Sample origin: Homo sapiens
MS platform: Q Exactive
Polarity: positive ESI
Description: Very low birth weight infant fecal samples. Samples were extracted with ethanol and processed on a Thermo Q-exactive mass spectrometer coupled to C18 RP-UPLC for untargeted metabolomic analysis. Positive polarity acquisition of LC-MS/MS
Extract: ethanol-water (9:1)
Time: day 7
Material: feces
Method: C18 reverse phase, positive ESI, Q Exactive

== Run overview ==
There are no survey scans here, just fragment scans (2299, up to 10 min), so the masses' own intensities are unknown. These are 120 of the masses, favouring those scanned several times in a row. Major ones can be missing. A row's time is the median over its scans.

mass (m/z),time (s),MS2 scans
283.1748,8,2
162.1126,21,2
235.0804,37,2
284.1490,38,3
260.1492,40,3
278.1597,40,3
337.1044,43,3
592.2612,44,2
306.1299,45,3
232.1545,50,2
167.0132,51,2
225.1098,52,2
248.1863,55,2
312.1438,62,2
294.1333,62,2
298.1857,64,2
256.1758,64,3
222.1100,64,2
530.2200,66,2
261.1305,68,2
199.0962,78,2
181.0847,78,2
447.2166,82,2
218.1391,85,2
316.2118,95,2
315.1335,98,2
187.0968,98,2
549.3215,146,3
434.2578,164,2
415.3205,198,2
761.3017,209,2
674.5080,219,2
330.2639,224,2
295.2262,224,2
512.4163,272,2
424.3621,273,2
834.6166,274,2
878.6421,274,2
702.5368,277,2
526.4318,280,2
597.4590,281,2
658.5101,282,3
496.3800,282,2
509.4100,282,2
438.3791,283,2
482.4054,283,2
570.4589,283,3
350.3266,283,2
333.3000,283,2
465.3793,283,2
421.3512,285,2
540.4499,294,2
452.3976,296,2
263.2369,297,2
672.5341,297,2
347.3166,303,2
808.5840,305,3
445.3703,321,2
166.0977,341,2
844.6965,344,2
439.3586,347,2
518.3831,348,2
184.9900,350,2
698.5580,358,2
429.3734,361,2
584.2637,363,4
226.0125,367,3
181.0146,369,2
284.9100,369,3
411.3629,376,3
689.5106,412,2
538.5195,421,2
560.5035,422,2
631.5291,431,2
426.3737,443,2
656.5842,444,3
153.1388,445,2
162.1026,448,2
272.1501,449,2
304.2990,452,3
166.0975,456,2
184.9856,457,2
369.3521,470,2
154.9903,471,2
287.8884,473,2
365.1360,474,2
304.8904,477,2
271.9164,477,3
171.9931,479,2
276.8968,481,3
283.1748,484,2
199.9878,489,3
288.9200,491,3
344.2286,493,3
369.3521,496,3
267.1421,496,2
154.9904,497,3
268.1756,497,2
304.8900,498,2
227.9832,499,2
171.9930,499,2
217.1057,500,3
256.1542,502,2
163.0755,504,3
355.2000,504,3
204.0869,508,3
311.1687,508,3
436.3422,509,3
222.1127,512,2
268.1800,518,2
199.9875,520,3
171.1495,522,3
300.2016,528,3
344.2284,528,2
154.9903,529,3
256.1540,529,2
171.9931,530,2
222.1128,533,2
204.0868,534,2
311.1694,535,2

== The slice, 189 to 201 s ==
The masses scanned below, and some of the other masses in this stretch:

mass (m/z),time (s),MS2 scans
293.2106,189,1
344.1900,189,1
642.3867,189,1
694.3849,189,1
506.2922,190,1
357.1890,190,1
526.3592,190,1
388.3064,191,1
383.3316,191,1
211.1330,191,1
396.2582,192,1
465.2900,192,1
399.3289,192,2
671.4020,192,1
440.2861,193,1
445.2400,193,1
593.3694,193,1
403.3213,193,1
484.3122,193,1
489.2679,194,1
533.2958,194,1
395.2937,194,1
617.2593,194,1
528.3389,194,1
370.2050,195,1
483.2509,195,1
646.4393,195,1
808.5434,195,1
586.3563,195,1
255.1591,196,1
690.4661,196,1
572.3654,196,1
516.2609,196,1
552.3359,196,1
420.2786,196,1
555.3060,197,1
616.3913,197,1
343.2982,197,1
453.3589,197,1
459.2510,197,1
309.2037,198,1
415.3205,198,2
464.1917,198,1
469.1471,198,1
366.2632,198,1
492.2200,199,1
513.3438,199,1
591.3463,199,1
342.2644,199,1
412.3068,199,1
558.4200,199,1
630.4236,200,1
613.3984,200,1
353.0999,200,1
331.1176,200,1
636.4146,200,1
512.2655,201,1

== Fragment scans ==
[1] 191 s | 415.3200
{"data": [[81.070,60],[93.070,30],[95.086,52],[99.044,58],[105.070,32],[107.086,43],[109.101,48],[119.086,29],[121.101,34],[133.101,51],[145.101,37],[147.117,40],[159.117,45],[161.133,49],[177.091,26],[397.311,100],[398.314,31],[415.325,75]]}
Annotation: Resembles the [M+H-H2O]+ spectrum of cholestan-6-oxo-3,5-diol (LMST01010126) (CC(C)CCCC(C)C1CCC2C3CC(=O)C4(O)CC(O)CCC4(C)C3CCC12C, m/z 401.3414); the precursor differs by +O -H2. Ion formula C27H43O3+. The scaffold is a hypothesis.
Peak formulas, by exact mass:
- 81.070 C6H9+
- 93.070 C7H9+
- 95.086 C7H11+
- 105.070 C8H9+
- 107.086 C8H11+
- 109.101 C8H13+
- 119.086 C9H11+
- 121.101 C9H13+
- 133.101 C10H13+
- 145.101 C11H13+
- 147.117 C11H15+
- 159.117 C12H15+
- 161.133 C12H17+
- 177.091 C11H13O2+
- 397.311 C27H41O2+
- 415.325 C27H43O3+ (precursor)

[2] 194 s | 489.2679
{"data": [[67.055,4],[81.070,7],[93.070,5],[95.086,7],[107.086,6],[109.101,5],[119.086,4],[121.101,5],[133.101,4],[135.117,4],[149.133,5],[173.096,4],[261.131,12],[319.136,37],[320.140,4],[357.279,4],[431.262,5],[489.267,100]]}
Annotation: Ion C22H42NaO10+, likely [M+Na]+ of C22H42O10; structure open.
Peak formulas, by exact mass:
- 67.055 C5H7+
- 81.070 C6H9+
- 93.070 C7H9+
- 95.086 C7H11+
- 107.086 C8H11+
- 109.101 C8H13+
- 119.086 C9H11+
- 121.101 C9H13+
- 133.101 C10H13+
- 135.117 C10H15+
- 149.133 C11H17+
- 173.096 C12H13O+
- 261.131 C10H22NaO6+
- 319.136 C12H24NaO8+
- 431.262 C20H40NaO8+
- 489.267 C22H42NaO10+ (precursor)

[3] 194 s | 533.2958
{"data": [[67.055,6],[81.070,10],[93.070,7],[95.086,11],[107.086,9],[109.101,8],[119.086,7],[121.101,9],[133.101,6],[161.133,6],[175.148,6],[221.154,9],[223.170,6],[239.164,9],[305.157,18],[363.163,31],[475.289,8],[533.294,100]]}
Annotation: Ion C24H46NaO11+, likely [M+Na]+ of C24H46O11; structure open. This ion alone may not settle the call.
Peak formulas, by exact mass:
- 67.055 C5H7+
- 81.070 C6H9+
- 93.070 C7H9+
- 95.086 C7H11+
- 107.086 C8H11+
- 109.101 C8H13+
- 119.086 C9H11+
- 121.101 C9H13+
- 133.101 C10H13+
- 161.133 C12H17+
- 175.148 C13H19+
- 221.154 C14H21O2+
- 223.170 C14H23O2+
- 239.164 C14H23O3+
- 305.157 C12H26NaO7+
- 363.163 C14H28NaO9+
- 533.294 C24H46NaO11+ (precursor)

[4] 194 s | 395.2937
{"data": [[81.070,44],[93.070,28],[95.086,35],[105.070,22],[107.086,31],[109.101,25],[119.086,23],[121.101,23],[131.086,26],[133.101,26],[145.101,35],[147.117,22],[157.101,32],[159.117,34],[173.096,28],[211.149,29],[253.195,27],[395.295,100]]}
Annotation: The ion is C27H39O2+. Class: Steroids and steroid derivatives.
Peak formulas, by exact mass:
- 81.070 C6H9+
- 93.070 C7H9+
- 95.086 C7H11+
- 105.070 C8H9+
- 107.086 C8H11+
- 109.101 C8H13+
- 119.086 C9H11+
- 121.101 C9H13+
- 131.086 C10H11+
- 133.101 C10H13+
- 145.101 C11H13+
- 147.117 C11H15+
- 157.101 C12H13+
- 159.117 C12H15+
- 173.096 C12H13O+
- 211.149 C16H19+
- 253.195 C19H25+
- 395.295 C27H39O2+ (precursor)

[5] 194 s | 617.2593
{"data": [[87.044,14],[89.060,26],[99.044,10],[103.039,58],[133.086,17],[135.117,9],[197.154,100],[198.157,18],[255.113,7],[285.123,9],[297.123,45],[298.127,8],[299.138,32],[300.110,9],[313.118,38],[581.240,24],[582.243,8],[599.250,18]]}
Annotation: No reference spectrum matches. No confident formula. Neutral losses: H2O to 599.250, 2 H2O to 581.240. Fragments with one fitting formula: 135.117 C10H15+, 103.039 C4H7O3+, 89.060 C4H9O2+, 87.044 C4H7O2+. Possible markers: 89.060 (polyethylene glycol unit).

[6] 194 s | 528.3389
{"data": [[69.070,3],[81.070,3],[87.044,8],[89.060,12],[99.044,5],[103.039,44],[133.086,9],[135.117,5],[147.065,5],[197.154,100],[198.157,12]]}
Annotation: Comes out with scan 3, and the two masses fit one molecule, C24H46O11, as [M+Na]+ there and [M+NH4]+ here. That would make the ion C24H50NO11+.
Peak formulas, by exact mass:
- 87.044 C4H7O2+
- 89.060 C4H9O2+
- 99.044 C5H7O2+
- 103.039 C4H7O3+
- 133.086 C6H13O3+
- 135.117 C10H15+
- 147.065 C6H11O4+
- 197.154 C12H21O2+

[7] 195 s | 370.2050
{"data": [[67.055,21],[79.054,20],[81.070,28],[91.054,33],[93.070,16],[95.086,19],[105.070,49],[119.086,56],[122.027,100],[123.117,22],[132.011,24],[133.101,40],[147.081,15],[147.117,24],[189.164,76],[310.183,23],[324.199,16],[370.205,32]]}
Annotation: The ion is C19H32NO4S+.
Peak formulas, by exact mass:
- 67.055 C5H7+
- 79.054 C6H7+
- 81.070 C6H9+
- 91.054 C7H7+
- 93.070 C7H9+
- 95.086 C7H11+
- 105.070 C8H9+
- 119.086 C9H11+
- 122.027 C3H8NO2S+
- 123.117 C9H15+
- 132.011 C4H6NO2S+
- 133.101 C10H13+
- 147.081 C10H11O+
- 147.117 C11H15+
- 189.164 C14H21+
- 310.183 C17H28NO2S+
- 324.199 C18H30NO2S+
- 370.205 C19H32NO4S+ (precursor)

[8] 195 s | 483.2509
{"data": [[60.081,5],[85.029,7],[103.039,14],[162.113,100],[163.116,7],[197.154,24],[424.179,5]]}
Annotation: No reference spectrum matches. No confident formula. Fragments with one fitting formula: 103.039 C4H7O3+, 85.029 C4H5O2+.

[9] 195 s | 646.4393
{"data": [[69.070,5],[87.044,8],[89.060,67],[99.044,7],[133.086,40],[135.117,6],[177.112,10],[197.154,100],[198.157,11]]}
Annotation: Ion C30H64NO13+, likely [M+NH4]+ of C30H60O13; structure open.
Peak formulas, by exact mass:
- 69.070 C5H9+
- 87.044 C4H7O2+
- 89.060 C4H9O2+
- 99.044 C5H7O2+
- 133.086 C6H13O3+
- 135.117 C10H15+
- 177.112 C8H17O4+
- 197.154 C12H21O2+
Possible structures for C30H60O13 [M+NH4]+ (probability):
- O=C(CCCCCCCCCO)OCCOCCOCCOCCOCCOCCOCCOCCOCCOCCO (in silico): 12%
- something else: 88%

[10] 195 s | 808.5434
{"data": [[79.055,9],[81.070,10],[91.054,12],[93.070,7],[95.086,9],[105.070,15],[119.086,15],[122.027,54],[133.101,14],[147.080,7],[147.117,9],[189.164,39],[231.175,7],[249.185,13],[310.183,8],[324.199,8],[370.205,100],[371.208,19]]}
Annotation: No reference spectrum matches. No confident formula. Fragments with one fitting formula: 147.117 C11H15+, 133.101 C10H13+, 119.086 C9H11+, 105.070 C8H9+, 95.086 C7H11+, 93.070 C7H9+, 91.054 C7H7+, 81.070 C6H9+, 79.055 C6H7+.

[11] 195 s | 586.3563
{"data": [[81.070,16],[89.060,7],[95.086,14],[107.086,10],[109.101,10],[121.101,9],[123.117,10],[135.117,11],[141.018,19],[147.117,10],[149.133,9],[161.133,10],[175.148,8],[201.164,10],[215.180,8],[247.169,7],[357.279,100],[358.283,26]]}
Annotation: Ion C30H52NO10+, likely [M+NH4]+ of C30H48O10; structure open. Class: Steroids and steroid derivatives.
Peak formulas, by exact mass:
- 81.070 C6H9+
- 89.060 C4H9O2+
- 95.086 C7H11+
- 107.086 C8H11+
- 109.101 C8H13+
- 121.101 C9H13+
- 123.117 C9H15+
- 135.117 C10H15+
- 141.018 C6H5O4+
- 147.117 C11H15+
- 149.133 C11H17+
- 161.133 C12H17+
- 175.148 C13H19+
- 201.164 C15H21+
- 215.180 C16H23+
- 247.169 C16H23O2+
- 357.279 C24H37O2+
Possible structures for C30H48O10 [M+NH4]+ (probability):
- CC(CCC(=O)O)C1CCC2C3C(O)CC4CC(OC5OC(C(=O)O)C(O)C(O)C5O)CCC4(C)C3CCC12C: 14%
- chenodeoxycholoyl-24-O-(beta-glucuronate), CC(CCC(=O)OC1OC(C(=O)O)C(O)C(O)C1O)C1CCC2C3C(O)CC4CC(O)CCC4(C)C3CCC12C: 11%
- hyodeoxycholate 6-O-(beta-glucuronate), CC(CCC(=O)O)C1CCC2C3CC(OC4OC(C(=O)O)C(O)C(O)C4O)C4CC(O)CCC4(C)C3CCC12C: 6%
- deoxycholic acid 3-glucuronide, CC(CCC(=O)O)C1CCC2C3CCC4CC(OC5OC(C(=O)O)C(O)C(O)C5O)CCC4(C)C3CC(O)C12C: 5%
- something else: 64%

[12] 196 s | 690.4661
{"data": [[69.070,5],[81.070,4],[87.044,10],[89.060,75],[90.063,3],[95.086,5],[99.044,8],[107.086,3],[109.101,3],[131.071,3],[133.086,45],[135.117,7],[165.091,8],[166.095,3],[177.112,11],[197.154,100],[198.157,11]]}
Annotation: Ion C32H68NO14+, likely [M+NH4]+ of C32H64O14; structure open.
Peak formulas, by exact mass:
- 69.070 C5H9+
- 81.070 C6H9+
- 87.044 C4H7O2+
- 89.060 C4H9O2+
- 95.086 C7H11+
- 99.044 C5H7O2+
- 133.086 C6H13O3+
- 135.117 C10H15+
- 165.091 C10H13O2+
- 177.112 C8H17O4+
- 197.154 C12H21O2+
Possible structures for C32H64O14 [M+NH4]+ (probability):
- O=C(CCCCCCCCCO)OCCOCCOCCOCCOCCOCCOCCOCCOCCOCCOCCO (in silico): 11%
- something else: 89%

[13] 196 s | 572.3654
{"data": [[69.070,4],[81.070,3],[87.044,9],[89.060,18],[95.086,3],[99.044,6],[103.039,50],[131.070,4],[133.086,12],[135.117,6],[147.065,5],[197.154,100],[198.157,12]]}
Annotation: Ion C26H54NO12+, likely [M+NH4]+ of C26H50O12; structure open.
Peak formulas, by exact mass:
- 69.070 C5H9+
- 87.044 C4H7O2+
- 89.060 C4H9O2+
- 99.044 C5H7O2+
- 103.039 C4H7O3+
- 131.070 C6H11O3+
- 133.086 C6H13O3+
- 135.117 C10H15+
- 147.065 C6H11O4+
- 197.154 C12H21O2+

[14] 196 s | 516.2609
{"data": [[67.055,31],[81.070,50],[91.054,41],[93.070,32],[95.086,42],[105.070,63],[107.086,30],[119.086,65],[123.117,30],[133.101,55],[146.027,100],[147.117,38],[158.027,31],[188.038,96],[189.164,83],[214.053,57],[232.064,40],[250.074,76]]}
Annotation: Ion formula probably C25H42NO8S+.
Peak formulas, by exact mass:
- 67.055 C5H7+
- 81.070 C6H9+
- 91.054 C7H7+
- 93.070 C7H9+
- 95.086 C7H11+
- 105.070 C8H9+
- 107.086 C8H11+
- 119.086 C9H11+
- 123.117 C9H15+
- 133.101 C10H13+
- 146.027 C5H8NO2S+
- 147.117 C11H15+
- 158.027 C6H8NO2S+
- 188.038 C7H10NO3S+
- 189.164 C14H21+
- 214.053 C9H12NO3S+
- 232.064 C9H14NO4S+
- 250.074 C9H16NO5S+

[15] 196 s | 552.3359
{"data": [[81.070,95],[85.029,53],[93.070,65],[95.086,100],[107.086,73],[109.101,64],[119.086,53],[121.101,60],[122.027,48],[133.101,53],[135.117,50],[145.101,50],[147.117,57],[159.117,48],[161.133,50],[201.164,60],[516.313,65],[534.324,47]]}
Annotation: The ion is C30H50NO6S+. Class: Steroids and steroid derivatives.
Peak formulas, by exact mass:
- 81.070 C6H9+
- 85.029 C4H5O2+
- 93.070 C7H9+
- 95.086 C7H11+
- 107.086 C8H11+
- 109.101 C8H13+
- 119.086 C9H11+
- 121.101 C9H13+
- 122.027 C3H8NO2S+
- 133.101 C10H13+
- 135.117 C10H15+
- 145.101 C11H13+
- 147.117 C11H15+
- 159.117 C12H15+
- 161.133 C12H17+
- 201.164 C15H21+
- 516.313 C30H46NO4S+
- 534.324 C30H48NO5S+

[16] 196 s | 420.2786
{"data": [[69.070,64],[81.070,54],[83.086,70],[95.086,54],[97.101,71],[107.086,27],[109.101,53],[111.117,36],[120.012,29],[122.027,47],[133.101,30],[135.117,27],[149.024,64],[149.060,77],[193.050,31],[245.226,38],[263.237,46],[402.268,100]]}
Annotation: Ion C21H42NO5S+, likely [M+H]+ of C21H41NO5S; structure open.
Peak formulas, by exact mass:
- 69.070 C5H9+
- 81.070 C6H9+
- 83.086 C6H11+
- 95.086 C7H11+
- 97.101 C7H13+
- 107.086 C8H11+
- 109.101 C8H13+
- 111.117 C8H15+
- 120.012 C3H6NO2S+
- 122.027 C3H8NO2S+
- 133.101 C10H13+
- 135.117 C10H15+
- 149.024 C8H5O3+
- 149.060 C9H9O2+
- 245.226 C18H29+
- 263.237 C18H31O+
- 402.268 C21H40NO4S+

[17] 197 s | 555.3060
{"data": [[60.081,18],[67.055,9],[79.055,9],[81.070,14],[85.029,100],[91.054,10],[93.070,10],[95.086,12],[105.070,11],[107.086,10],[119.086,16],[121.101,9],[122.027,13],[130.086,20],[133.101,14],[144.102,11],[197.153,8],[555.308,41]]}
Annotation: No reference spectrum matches. Ranked ion formulas (unconfirmed): C31H43N2O7+ 0.12. Fragments with one fitting formula: 133.101 C10H13+, 121.101 C9H13+, 119.086 C9H11+, 107.086 C8H11+, 105.070 C8H9+, 95.086 C7H11+, 93.070 C7H9+, 91.054 C7H7+, 85.029 C4H5O2+, 81.070 C6H9+, 79.055 C6H7+, 67.055 C5H7+, 60.081 C3H10N+. Possible markers: 85.029 (the acylcarnitine marker).

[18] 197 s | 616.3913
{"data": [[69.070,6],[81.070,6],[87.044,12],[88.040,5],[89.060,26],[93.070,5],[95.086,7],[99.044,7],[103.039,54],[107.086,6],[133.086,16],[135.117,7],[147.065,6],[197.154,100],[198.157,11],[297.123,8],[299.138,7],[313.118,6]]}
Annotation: Ion C28H58NO13+, likely [M+NH4]+ of C28H54O13; structure open.
Peak formulas, by exact mass:
- 69.070 C5H9+
- 81.070 C6H9+
- 87.044 C4H7O2+
- 89.060 C4H9O2+
- 93.070 C7H9+
- 95.086 C7H11+
- 99.044 C5H7O2+
- 103.039 C4H7O3+
- 107.086 C8H11+
- 133.086 C6H13O3+
- 135.117 C10H15+
- 147.065 C6H11O4+
- 197.154 C12H21O2+

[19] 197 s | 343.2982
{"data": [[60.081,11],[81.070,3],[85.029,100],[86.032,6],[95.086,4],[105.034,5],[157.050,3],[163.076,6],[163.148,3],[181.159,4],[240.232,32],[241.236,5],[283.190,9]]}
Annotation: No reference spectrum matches. No confident formula. Fragments with one fitting formula: 85.029 C4H5O2+, 60.081 C3H10N+. Possible markers: 85.029 (the acylcarnitine marker).

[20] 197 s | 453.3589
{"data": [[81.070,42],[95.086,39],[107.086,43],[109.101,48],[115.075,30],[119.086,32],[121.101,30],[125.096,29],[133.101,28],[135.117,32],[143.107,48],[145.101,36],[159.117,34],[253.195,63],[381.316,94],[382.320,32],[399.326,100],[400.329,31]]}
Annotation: Tentatively 5beta-cholestane-3alpha,7alpha,12alpha,24,26-pentol, CC(CO)C(O)CCC(C)C1CCC2C3C(O)CC4CC(O)CCC4(C)C3CC(O)C12C or a related isomer (C27H48O5, [M+H]+). Class: Steroids and steroid derivatives.
Peak formulas, by exact mass:
- 81.070 C6H9+
- 95.086 C7H11+
- 107.086 C8H11+
- 109.101 C8H13+
- 115.075 C6H11O2+
- 119.086 C9H11+
- 121.101 C9H13+
- 125.096 C8H13O+
- 133.101 C10H13+
- 135.117 C10H15+
- 143.107 C8H15O2+
- 145.101 C11H13+
- 159.117 C12H15+
- 381.316 C27H41O+
- 399.326 C27H43O2+

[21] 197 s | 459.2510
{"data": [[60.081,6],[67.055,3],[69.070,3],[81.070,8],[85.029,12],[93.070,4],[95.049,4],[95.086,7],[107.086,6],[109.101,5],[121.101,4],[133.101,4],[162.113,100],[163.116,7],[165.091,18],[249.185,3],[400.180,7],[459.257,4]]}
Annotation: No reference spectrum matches. Ranked ion formulas (unconfirmed): C22H39N2O6S+ 0.11. Fragments with one fitting formula: 109.101 C8H13+, 107.086 C8H11+, 95.086 C7H11+, 85.029 C4H5O2+, 81.070 C6H9+, 60.081 C3H10N+.

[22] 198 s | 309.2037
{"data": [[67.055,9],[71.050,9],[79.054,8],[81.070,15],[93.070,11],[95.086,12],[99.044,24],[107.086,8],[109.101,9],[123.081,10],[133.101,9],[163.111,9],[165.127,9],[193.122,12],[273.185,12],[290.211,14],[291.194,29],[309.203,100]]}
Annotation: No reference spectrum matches. Ranked ion formulas (unconfirmed): C16H30NaO4+ 0.14. Neutral losses: H2O to 291.194. Fragments with one fitting formula: 109.101 C8H13+, 107.086 C8H11+, 95.086 C7H11+, 93.070 C7H9+, 81.070 C6H9+, 79.054 C6H7+, 71.050 C4H7O+, 67.055 C5H7+.

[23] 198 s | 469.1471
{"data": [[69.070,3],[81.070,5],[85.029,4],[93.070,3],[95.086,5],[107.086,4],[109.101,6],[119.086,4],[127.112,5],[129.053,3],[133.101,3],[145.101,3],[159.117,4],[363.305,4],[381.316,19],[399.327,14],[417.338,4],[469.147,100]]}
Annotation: Ion C23H26NaO9+, likely [M+Na]+ of C23H26O9; structure open. Class: Benzene and substituted derivatives. This ion alone may not settle the call.
Peak formulas, by exact mass:
- 69.070 C5H9+
- 81.070 C6H9+
- 85.029 C4H5O2+
- 93.070 C7H9+
- 95.086 C7H11+
- 107.086 C8H11+
- 109.101 C8H13+
- 119.086 C9H11+
- 127.112 C8H15O+
- 129.053 C4H10NaO3+
- 133.101 C10H13+
- 145.101 C11H13+
- 159.117 C12H15+
- 469.147 C23H26NaO9+ (precursor)

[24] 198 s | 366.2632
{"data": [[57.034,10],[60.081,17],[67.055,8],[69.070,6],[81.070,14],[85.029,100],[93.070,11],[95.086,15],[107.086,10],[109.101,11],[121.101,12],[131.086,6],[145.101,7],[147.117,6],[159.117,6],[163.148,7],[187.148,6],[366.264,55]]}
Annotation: A weak lead: CAR 14:3, C21H35NO4, [M+H]+.
Peak formulas, by exact mass:
- 57.034 C3H5O+
- 60.081 C3H10N+
- 67.055 C5H7+
- 69.070 C5H9+
- 81.070 C6H9+
- 85.029 C4H5O2+
- 93.070 C7H9+
- 95.086 C7H11+
- 107.086 C8H11+
- 109.101 C8H13+
- 121.101 C9H13+
- 131.086 C10H11+
- 145.101 C11H13+
- 147.117 C11H15+
- 159.117 C12H15+
- 163.148 C12H19+
- 187.148 C14H19+
- 366.264 C21H36NO4+ (precursor)

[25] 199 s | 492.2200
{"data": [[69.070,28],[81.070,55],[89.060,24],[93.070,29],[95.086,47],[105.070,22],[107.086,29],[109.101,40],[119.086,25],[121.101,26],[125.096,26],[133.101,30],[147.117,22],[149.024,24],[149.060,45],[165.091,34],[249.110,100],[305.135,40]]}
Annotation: Ion formula probably C25H34NO9+. A better scan would help confirm this.
Peak formulas, by exact mass:
- 69.070 C5H9+
- 81.070 C6H9+
- 89.060 C4H9O2+
- 93.070 C7H9+
- 95.086 C7H11+
- 105.070 C8H9+
- 107.086 C8H11+
- 109.101 C8H13+
- 119.086 C9H11+
- 121.101 C9H13+
- 125.096 C8H13O+
- 133.101 C10H13+
- 147.117 C11H15+
- 149.024 C8H5O3+
- 149.060 C9H9O2+
- 165.091 C10H13O2+

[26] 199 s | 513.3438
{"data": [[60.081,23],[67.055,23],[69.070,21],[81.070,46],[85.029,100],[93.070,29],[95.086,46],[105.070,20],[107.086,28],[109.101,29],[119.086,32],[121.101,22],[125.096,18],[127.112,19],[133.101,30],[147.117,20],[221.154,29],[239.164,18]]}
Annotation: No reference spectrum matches. Ranked ion formulas (unconfirmed): C29H45N4O4+ 0.10. Fragments with one fitting formula: 147.117 C11H15+, 133.101 C10H13+, 121.101 C9H13+, 119.086 C9H11+, 109.101 C8H13+, 107.086 C8H11+, 105.070 C8H9+, 95.086 C7H11+, 93.070 C7H9+, 85.029 C4H5O2+, 81.070 C6H9+, 69.070 C5H9+, 67.055 C5H7+, 60.081 C3H10N+. Possible markers: 85.029 (the acylcarnitine marker).

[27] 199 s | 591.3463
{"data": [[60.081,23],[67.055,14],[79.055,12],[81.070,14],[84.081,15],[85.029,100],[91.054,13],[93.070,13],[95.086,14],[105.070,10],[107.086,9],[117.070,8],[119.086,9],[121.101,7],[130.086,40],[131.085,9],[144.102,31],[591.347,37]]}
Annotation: Ion formula probably C32H51N2O6S+. This ion alone may not settle the call.
Peak formulas, by exact mass:
- 60.081 C3H10N+
- 67.055 C5H7+
- 79.055 C6H7+
- 81.070 C6H9+
- 84.081 C5H10N+
- 85.029 C4H5O2+
- 91.054 C7H7+
- 93.070 C7H9+
- 95.086 C7H11+
- 105.070 C8H9+
- 107.086 C8H11+
- 117.070 C9H9+
- 119.086 C9H11+
- 121.101 C9H13+
- 130.086 C6H12NO2+
- 131.085 C10H11+
- 144.102 C7H14NO2+
- 591.347 C32H51N2O6S+ (precursor)

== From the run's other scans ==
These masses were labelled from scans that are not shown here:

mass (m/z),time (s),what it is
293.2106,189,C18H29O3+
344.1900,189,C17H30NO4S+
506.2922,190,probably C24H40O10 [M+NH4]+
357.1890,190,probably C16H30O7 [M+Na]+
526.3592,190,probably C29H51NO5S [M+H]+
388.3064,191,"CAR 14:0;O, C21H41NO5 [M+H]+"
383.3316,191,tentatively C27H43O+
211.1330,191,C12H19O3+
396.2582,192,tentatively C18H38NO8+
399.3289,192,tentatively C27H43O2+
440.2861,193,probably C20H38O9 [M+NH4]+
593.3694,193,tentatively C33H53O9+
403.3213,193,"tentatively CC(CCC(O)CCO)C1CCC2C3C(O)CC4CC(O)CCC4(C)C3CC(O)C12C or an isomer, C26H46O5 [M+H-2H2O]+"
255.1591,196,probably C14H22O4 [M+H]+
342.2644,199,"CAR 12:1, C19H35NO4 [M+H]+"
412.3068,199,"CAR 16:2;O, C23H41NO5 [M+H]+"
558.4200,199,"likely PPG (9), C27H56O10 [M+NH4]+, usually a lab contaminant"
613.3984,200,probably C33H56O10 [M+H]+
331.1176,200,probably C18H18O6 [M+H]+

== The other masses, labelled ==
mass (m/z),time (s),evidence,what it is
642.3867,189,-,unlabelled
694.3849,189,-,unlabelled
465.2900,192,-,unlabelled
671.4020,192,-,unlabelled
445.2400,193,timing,probably [M+Na]+ of the molecule that gives 440.2861 (C20H38O9)
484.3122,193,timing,probably [M+NH4]+ of the molecule that gives 489.2679 (C22H42O10)
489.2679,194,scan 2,probably C22H42O10 [M+Na]+
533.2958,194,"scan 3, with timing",probably [M+Na]+ of the molecule that gives 528.3389 (C24H46O11)
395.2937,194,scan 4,C27H39O2+
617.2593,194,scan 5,unlabelled
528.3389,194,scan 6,probably C24H46O11 [M+NH4]+
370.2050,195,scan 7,C19H32NO4S+
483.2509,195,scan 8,unlabelled
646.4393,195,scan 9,probably C30H60O13 [M+NH4]+
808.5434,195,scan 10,unlabelled
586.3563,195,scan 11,probably C30H48O10 [M+NH4]+
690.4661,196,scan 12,probably C32H64O14 [M+NH4]+
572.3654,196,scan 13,probably C26H50O12 [M+NH4]+
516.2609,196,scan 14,tentatively C25H42NO8S+
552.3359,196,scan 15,C30H50NO6S+
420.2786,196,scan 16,probably C21H41NO5S [M+H]+
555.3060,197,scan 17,unlabelled
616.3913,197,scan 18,probably C28H54O13 [M+NH4]+
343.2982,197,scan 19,unlabelled
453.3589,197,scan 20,"tentatively 5beta-cholestane-3alpha,7alpha,12alpha,24,26-pentol or an isomer, C27H48O5 [M+H]+"
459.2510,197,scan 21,unlabelled
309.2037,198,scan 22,unlabelled
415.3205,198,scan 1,C27H43O3+
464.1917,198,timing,probably [M+NH4]+ of the molecule that gives 469.1471 (C23H26O9)
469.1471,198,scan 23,probably C23H26O9 [M+Na]+
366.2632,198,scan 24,"tentatively CAR 14:3, C21H35NO4 [M+H]+"
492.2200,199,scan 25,tentatively C25H34NO9+
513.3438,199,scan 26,unlabelled
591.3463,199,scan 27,tentatively C32H51N2O6S+
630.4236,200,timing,probably [M+NH4]+ of the molecule that gives 613.3984 (C33H56O10)
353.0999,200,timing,probably [M+Na]+ of the molecule that gives 331.1176 (C18H18O6)
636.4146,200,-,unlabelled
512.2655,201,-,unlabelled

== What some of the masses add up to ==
- At 193 s, 2 masses probably come from one molecule, C20H38O9: 440.2861 [M+NH4]+ and 445.2400 [M+Na]+.
- At 194 s, 2 masses probably come from one molecule, C22H42O10: 489.2679 [M+Na]+ and 484.3122 [M+NH4]+.
- At 194 s, 2 masses probably come from one molecule, C24H46O11: 528.3389 [M+NH4]+ and 533.2958 [M+Na]+.
- At 198 s, 2 masses probably come from one molecule, C23H26O9: 469.1471 [M+Na]+ and 464.1917 [M+NH4]+.
- At 200 s, 2 masses probably come from one molecule, C33H56O10: 613.3984 [M+H]+ and 630.4236 [M+NH4]+.
- At 200 s, 2 masses probably come from one molecule, C18H18O6: 331.1176 [M+H]+ and 353.0999 [M+Na]+.